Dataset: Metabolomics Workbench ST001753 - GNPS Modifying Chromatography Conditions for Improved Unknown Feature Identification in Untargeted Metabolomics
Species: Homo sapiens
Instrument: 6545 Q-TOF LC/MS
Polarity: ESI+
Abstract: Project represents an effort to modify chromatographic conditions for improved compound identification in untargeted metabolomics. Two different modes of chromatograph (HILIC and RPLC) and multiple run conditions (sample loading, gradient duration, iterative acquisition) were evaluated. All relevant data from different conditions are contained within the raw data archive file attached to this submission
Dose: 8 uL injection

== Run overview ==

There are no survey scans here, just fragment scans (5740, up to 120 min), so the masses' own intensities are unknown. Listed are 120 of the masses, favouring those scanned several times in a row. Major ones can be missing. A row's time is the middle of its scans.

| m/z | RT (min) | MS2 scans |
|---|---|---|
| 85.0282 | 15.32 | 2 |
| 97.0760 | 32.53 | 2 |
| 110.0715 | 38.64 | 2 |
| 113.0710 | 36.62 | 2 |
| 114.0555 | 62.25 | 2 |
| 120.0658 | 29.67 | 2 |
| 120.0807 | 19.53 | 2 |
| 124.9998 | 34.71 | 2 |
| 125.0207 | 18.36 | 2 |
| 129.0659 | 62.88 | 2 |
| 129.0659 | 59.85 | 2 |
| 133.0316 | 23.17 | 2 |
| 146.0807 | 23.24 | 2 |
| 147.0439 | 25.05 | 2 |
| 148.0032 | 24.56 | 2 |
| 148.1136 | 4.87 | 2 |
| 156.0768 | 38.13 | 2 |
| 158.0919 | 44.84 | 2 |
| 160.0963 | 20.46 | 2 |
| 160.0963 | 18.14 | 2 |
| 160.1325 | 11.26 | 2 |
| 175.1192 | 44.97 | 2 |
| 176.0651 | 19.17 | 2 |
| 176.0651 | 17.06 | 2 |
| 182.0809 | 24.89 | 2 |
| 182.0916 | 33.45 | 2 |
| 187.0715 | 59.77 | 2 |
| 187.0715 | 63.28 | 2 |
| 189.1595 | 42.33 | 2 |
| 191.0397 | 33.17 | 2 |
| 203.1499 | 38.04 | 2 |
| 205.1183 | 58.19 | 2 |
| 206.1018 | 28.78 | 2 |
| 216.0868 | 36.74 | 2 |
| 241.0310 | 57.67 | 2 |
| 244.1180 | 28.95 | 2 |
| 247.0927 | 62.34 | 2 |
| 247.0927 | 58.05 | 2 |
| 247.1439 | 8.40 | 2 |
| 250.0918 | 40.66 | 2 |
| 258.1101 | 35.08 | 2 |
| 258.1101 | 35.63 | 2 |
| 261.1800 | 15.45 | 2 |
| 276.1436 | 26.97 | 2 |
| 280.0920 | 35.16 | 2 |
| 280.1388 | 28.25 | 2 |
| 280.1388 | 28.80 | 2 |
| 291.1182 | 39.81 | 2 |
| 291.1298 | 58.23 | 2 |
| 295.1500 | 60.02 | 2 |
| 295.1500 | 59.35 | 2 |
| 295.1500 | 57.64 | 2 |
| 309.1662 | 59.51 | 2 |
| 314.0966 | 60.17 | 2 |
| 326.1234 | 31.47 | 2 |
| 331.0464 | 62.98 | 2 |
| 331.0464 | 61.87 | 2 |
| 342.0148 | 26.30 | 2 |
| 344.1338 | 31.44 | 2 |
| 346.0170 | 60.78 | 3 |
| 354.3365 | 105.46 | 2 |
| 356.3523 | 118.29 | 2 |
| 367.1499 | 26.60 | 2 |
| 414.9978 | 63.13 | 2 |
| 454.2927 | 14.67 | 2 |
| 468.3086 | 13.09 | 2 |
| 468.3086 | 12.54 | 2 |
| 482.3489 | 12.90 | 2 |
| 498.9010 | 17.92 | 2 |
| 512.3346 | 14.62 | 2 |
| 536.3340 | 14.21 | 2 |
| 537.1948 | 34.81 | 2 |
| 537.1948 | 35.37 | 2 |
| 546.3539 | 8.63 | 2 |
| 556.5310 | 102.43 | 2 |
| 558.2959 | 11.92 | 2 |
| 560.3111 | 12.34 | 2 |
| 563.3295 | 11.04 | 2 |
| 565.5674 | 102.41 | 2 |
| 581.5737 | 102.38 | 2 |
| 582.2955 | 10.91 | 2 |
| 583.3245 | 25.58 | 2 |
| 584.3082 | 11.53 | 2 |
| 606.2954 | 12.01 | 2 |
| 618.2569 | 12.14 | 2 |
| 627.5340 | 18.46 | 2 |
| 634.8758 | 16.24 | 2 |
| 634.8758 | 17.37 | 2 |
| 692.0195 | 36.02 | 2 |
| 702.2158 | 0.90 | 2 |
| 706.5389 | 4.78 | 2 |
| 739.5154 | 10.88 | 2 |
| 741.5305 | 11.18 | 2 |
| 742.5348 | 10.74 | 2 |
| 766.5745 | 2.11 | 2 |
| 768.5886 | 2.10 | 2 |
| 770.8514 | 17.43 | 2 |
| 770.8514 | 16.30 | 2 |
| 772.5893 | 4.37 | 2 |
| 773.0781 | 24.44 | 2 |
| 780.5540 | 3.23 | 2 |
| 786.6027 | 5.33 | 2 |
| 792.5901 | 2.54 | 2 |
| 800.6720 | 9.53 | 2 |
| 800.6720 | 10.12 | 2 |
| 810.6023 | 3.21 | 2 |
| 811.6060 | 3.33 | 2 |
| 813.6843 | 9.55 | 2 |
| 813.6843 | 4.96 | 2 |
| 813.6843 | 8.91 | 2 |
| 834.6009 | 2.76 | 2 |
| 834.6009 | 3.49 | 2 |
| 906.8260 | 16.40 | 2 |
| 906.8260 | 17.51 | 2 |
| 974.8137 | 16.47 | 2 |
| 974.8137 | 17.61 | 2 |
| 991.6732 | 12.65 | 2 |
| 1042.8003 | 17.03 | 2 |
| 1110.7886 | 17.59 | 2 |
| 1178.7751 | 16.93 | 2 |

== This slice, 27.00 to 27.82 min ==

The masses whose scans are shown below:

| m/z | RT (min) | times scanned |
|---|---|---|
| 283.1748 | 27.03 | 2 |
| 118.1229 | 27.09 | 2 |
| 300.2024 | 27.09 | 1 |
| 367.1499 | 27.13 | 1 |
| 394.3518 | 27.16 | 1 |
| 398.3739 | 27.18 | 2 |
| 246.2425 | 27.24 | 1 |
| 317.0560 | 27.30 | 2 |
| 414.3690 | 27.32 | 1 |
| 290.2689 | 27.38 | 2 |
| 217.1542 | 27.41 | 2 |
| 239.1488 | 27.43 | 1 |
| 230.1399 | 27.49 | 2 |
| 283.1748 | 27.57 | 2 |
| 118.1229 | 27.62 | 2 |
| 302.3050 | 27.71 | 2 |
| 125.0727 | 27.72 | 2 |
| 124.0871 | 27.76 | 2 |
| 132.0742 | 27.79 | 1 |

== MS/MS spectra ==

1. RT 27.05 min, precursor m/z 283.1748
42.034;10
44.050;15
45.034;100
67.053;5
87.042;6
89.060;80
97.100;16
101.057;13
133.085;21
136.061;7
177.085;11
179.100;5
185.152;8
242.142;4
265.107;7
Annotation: Tentatively Hexaethylene glycol, OCCOCCOCCOCCOCCOCCO (C12H26O7, [M+H]+). This ion alone may not settle the call.
Fragment ions:
- 89.060 = C4H9O2+
- 45.034 = C2H5O+

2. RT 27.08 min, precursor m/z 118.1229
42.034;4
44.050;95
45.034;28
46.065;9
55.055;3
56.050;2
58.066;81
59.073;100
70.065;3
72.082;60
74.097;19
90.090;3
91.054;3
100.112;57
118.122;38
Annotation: Likely N,N-Diethylethanolamine, CCN(CC)CCO (C6H15NO, [M+H]+).
Fragment ions:
- 118.122 = precursor
- 100.112 = C6H14N+ (loss of H2O)
- 74.097 = C4H12N+ (loss of C2H4O)
- 72.082 = C4H10N+ (loss of C2H6O)
- 58.066 = C3H8N+ (loss of C3H8O)
- 46.065 = C2H8N+ (loss of C4H8O)
- 45.034 = C2H5O+ (loss of C4H11N)
- 44.050 = C2H6N+ (loss of C4H10O)
- 42.034 = C2H4N+
Chance of each structure for C6H15NO [M+H]+:
- 0.80 N,N-Diethylethanolamine, CCN(CC)CCO
- 0.20 none of these

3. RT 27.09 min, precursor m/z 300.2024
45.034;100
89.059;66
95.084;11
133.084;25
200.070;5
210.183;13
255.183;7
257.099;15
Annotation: Likely Hexaethylene glycol, OCCOCCOCCOCCOCCOCCO (C12H26O7, [M+NH4]+).
Fragment ions:
- 89.059 = C4H9O2+
- 45.034 = C2H5O+
Chance of each structure for C12H26O7 [M+NH4]+:
- 0.89 Hexaethylene glycol, OCCOCCOCCOCCOCCOCCO
- 0.11 none of these

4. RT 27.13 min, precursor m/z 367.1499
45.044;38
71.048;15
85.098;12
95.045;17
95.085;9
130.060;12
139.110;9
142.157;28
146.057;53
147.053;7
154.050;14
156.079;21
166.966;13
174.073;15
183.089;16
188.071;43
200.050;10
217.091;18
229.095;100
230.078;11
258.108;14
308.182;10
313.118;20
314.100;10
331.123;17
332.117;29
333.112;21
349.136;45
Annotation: Tentative composition C17H23N2O7+.
Fragment ions:
- 314.100 = C17H16NO5+ (loss of 2 H2O + NH3)
- 313.118 = C17H17N2O4+ (loss of 3 H2O)
- 258.108 = C12H18O6+•
- 230.078 = C10H14O6+•
- 229.095 = C10H15NO5+•
- 188.071 = C11H10NO2+
- 183.089 = C9H13NO3+•
- 154.050 = C7H8NO3+
- 95.085 = C7H11+
- 71.048 = C4H7O+
Chance of each structure for C17H22N2O7 [M+H]+:
- 0.20 N-(1-Deoxy-1-fructosyl)tryptophan, O=C(O)C(Cc1c[nH]c2ccccc12)NCC1(O)OC(CO)C(O)C1O
- 0.12 Cc1cc(C)c2c(CC(=O)NC3C(O)OC(CO)C(O)C3O)noc2c1
- 0.10 O=C(O)C(Cc1c[nH]c2ccccc12)NCC(=O)C(O)C(O)C(O)CO
- 0.05 Cc1cc2onc(CC(=O)NC3C(O)OC(CO)C(O)C3O)c2cc1C
- 0.03 Cc1cc(C)c2onc(CC(=O)NC3C(O)OC(CO)C(O)C3O)c2c1
- 0.50 none of these

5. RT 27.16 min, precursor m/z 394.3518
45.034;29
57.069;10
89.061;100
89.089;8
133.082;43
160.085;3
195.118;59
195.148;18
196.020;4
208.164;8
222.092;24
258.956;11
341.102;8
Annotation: Ion formula C21H48NO5+; adduct and structure open. A better scan would help confirm this.

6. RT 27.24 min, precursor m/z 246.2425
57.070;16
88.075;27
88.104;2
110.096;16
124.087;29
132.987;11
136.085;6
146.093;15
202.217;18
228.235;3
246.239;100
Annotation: Low-mass fragments fit 88.075 C4H10NO+, 57.070 C4H9+.

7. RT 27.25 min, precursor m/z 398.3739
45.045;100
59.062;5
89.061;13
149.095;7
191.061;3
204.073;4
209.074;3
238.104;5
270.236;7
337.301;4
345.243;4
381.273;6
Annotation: Formula candidates: C23H48N3O2+, score 0.21.

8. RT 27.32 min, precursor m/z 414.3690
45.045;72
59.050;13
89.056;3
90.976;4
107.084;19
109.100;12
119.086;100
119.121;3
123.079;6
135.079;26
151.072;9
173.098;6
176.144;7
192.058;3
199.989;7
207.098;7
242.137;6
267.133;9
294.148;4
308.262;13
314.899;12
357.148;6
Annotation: Low-mass fragments fit 119.086 C9H11+. Formula candidates: C23H48N3O3+, score 0.27.

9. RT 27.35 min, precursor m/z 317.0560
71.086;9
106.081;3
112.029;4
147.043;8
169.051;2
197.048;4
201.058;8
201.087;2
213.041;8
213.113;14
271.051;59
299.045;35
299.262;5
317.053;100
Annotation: Mass differences fit H2O to 299.045, CH2O2 to 271.051. Low-mass fragments fit 71.086 C5H11+. Formula candidates: C12H15Cl2N4O2+, score 0.35.

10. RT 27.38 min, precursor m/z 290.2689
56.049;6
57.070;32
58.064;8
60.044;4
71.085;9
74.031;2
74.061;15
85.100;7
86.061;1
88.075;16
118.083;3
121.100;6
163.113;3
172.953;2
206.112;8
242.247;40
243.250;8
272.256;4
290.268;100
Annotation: Tentatively N,N-bis(2-hydroxyethyl)dodecan-1-amine oxide, CCCCCCCCCCCC[N+]([O-])(CCO)CCO or a related isomer (C16H35NO3, [M+H]+).
Fragment ions:
- 290.268 = precursor
- 242.247 = C15H32NO+ (loss of CH4O2)
- 121.100 = C9H13+
- 88.075 = C4H10NO+
- 71.085 = C5H11+
- 60.044 = C2H6NO+
- 58.064 = C3H8N+
- 57.070 = C4H9+
- 56.049 = C3H6N+
Chance of each structure for C16H35NO3 [M+H]+:
- 0.30 N,N-bis(2-hydroxyethyl)dodecan-1-amine oxide, CCCCCCCCCCCC[N+]([O-])(CCO)CCO
- 0.70 none of these

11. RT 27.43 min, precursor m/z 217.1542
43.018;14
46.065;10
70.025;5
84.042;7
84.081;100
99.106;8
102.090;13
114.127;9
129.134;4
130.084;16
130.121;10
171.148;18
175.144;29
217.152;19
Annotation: Tentatively N2-acetyl,N6,N6-dimethyllysine, CC(=O)NC(CCCCN(C)C)C(=O)O (C10H20N2O3, [M+H]+). Likely class: Carboxylic acids and derivatives.
Fragment ions:
- 175.144 = C8H19N2O2+ (loss of C2H2O)
- 171.148 = C9H19N2O+ (loss of CH2O2)
- 114.127 = C7H16N+
- 84.081 = C5H10N+
- 46.065 = C2H8N+
- 43.018 = C2H3O+
Chance of each structure for C10H20N2O3 [M+H]+:
- 0.70 N2-acetyl,N6,N6-dimethyllysine, CC(=O)NC(CCCCN(C)C)C(=O)O
- 0.30 none of these

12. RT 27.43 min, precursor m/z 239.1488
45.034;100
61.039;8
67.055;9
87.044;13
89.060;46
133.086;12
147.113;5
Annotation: Likely pentaethylene glycol, OCCOCCOCCOCCOCCO or a close isomer (C10H22O6, [M+H]+). Likely class: Organooxygen compounds.
Fragment ions:
- 133.086 = C6H13O3+
- 89.060 = C4H9O2+
- 87.044 = C4H7O2+
- 67.055 = C5H7+
- 45.034 = C2H5O+
Chance of each structure for C10H22O6 [M+H]+:
- 0.37 pentaethylene glycol, OCCOCCOCCOCCOCCO
- 0.63 none of these

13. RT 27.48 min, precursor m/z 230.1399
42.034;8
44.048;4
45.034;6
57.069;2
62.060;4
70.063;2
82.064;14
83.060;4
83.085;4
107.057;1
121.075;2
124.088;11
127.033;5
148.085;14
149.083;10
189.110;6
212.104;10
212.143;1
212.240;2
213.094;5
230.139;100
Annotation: Ion formula C12H16N5+; adduct and structure open. A better scan would help confirm this.

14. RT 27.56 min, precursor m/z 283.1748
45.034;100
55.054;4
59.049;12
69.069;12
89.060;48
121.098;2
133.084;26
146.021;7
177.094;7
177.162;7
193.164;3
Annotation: Tentatively Hexaethylene glycol, OCCOCCOCCOCCOCCOCCO (C12H26O7, [M+H]+). Likely class: Organooxygen compounds.
Fragment ions:
- 89.060 = C4H9O2+
- 69.069 = C5H9+
- 59.049 = C3H7O+
- 55.054 = C4H7+
- 45.034 = C2H5O+
Chance of each structure for C12H26O7 [M+H]+:
- 0.67 Hexaethylene glycol, OCCOCCOCCOCCOCCOCCO
- 0.33 none of these

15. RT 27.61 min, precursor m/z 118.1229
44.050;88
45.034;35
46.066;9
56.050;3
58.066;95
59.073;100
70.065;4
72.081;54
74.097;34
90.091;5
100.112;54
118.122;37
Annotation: Likely N,N-Diethylethanolamine, CCN(CC)CCO (C6H15NO, [M+H]+).
Fragment ions:
- 118.122 = precursor
- 100.112 = C6H14N+ (loss of H2O)
- 90.091 = C4H12NO+ (loss of C2H4)
- 74.097 = C4H12N+ (loss of C2H4O)
- 72.081 = C4H10N+ (loss of C2H6O)
- 70.065 = C4H8N+
- 58.066 = C3H8N+ (loss of C3H8O)
- 46.066 = C2H8N+ (loss of C4H8O)
- 45.034 = C2H5O+ (loss of C4H11N)
- 44.050 = C2H6N+ (loss of C4H10O)
Chance of each structure for C6H15NO [M+H]+:
- 0.80 N,N-Diethylethanolamine, CCN(CC)CCO
- 0.20 none of these

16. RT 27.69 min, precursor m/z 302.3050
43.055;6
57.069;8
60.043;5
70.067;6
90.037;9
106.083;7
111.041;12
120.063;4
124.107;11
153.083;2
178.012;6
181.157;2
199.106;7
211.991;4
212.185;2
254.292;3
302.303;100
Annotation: Low-mass fragments fit 57.069 C4H9+, 43.055 C3H7+.

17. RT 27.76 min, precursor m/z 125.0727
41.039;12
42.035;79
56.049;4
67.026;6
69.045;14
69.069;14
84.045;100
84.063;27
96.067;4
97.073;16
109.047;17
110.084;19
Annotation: Low-mass fragments fit 84.045 C4H6NO+, 69.045 C3H5N2+, 41.039 C3H5+. Possible markers: 84.045 (glutamate or glutamine fragment).

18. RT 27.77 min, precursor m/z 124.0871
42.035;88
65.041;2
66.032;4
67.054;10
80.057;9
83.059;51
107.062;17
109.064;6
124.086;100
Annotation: Ion formula C6H10N3+; adduct and structure open. A better scan would help confirm this.

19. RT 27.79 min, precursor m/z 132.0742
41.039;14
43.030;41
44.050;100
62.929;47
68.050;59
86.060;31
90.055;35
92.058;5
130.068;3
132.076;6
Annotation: Unassigned.

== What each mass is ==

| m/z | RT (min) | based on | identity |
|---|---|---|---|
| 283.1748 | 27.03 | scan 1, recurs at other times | tentatively Hexaethylene glycol, C12H26O7 [M+H]+, usually a lab contaminant (perhaps background, or a peak's tail) |
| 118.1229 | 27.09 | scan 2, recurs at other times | likely N,N-Diethylethanolamine, C6H15NO [M+H]+, usually a lab contaminant (perhaps background, or a peak's tail) |
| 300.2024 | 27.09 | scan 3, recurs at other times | likely Hexaethylene glycol, C12H26O7 [M+NH4]+, usually a lab contaminant (perhaps background, or a peak's tail) |
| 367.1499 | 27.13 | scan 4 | tentatively C17H23N2O7+ |
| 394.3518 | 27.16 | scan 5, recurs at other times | probably C21H48NO5+ (perhaps background, or a peak's tail) |
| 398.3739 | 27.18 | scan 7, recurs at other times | unlabelled (perhaps background, or a peak's tail) |
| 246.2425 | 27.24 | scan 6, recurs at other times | unlabelled (perhaps background, or a peak's tail) |
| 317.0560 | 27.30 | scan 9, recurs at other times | unlabelled (perhaps background, or a peak's tail) |
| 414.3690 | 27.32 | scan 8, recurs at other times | unlabelled (perhaps background, or a peak's tail) |
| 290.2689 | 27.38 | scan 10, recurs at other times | tentatively N,N-bis(2-hydroxyethyl)dodecan-1-amine oxide or an isomer, C16H35NO3 [M+H]+, usually a lab contaminant (perhaps background, or a peak's tail) |
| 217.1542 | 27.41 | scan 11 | tentatively N2-acetyl,N6,N6-dimethyllysine, C10H20N2O3 [M+H]+ |
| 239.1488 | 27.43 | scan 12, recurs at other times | likely pentaethylene glycol or an isomer, C10H22O6 [M+H]+, usually a lab contaminant (perhaps background, or a peak's tail) |
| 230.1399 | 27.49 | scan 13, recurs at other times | probably C12H16N5+ (perhaps background, or a peak's tail) |
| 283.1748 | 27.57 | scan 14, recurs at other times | tentatively Hexaethylene glycol, C12H26O7 [M+H]+, usually a lab contaminant (perhaps background, or a peak's tail) |
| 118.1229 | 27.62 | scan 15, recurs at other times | likely N,N-Diethylethanolamine, C6H15NO [M+H]+, usually a lab contaminant (perhaps background, or a peak's tail) |
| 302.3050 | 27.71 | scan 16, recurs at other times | unlabelled (perhaps background, or a peak's tail) |
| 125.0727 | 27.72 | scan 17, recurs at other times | unlabelled (perhaps background, or a peak's tail) |
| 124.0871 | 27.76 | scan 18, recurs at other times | probably C6H10N3+ (perhaps background, or a peak's tail) |
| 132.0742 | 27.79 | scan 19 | unlabelled |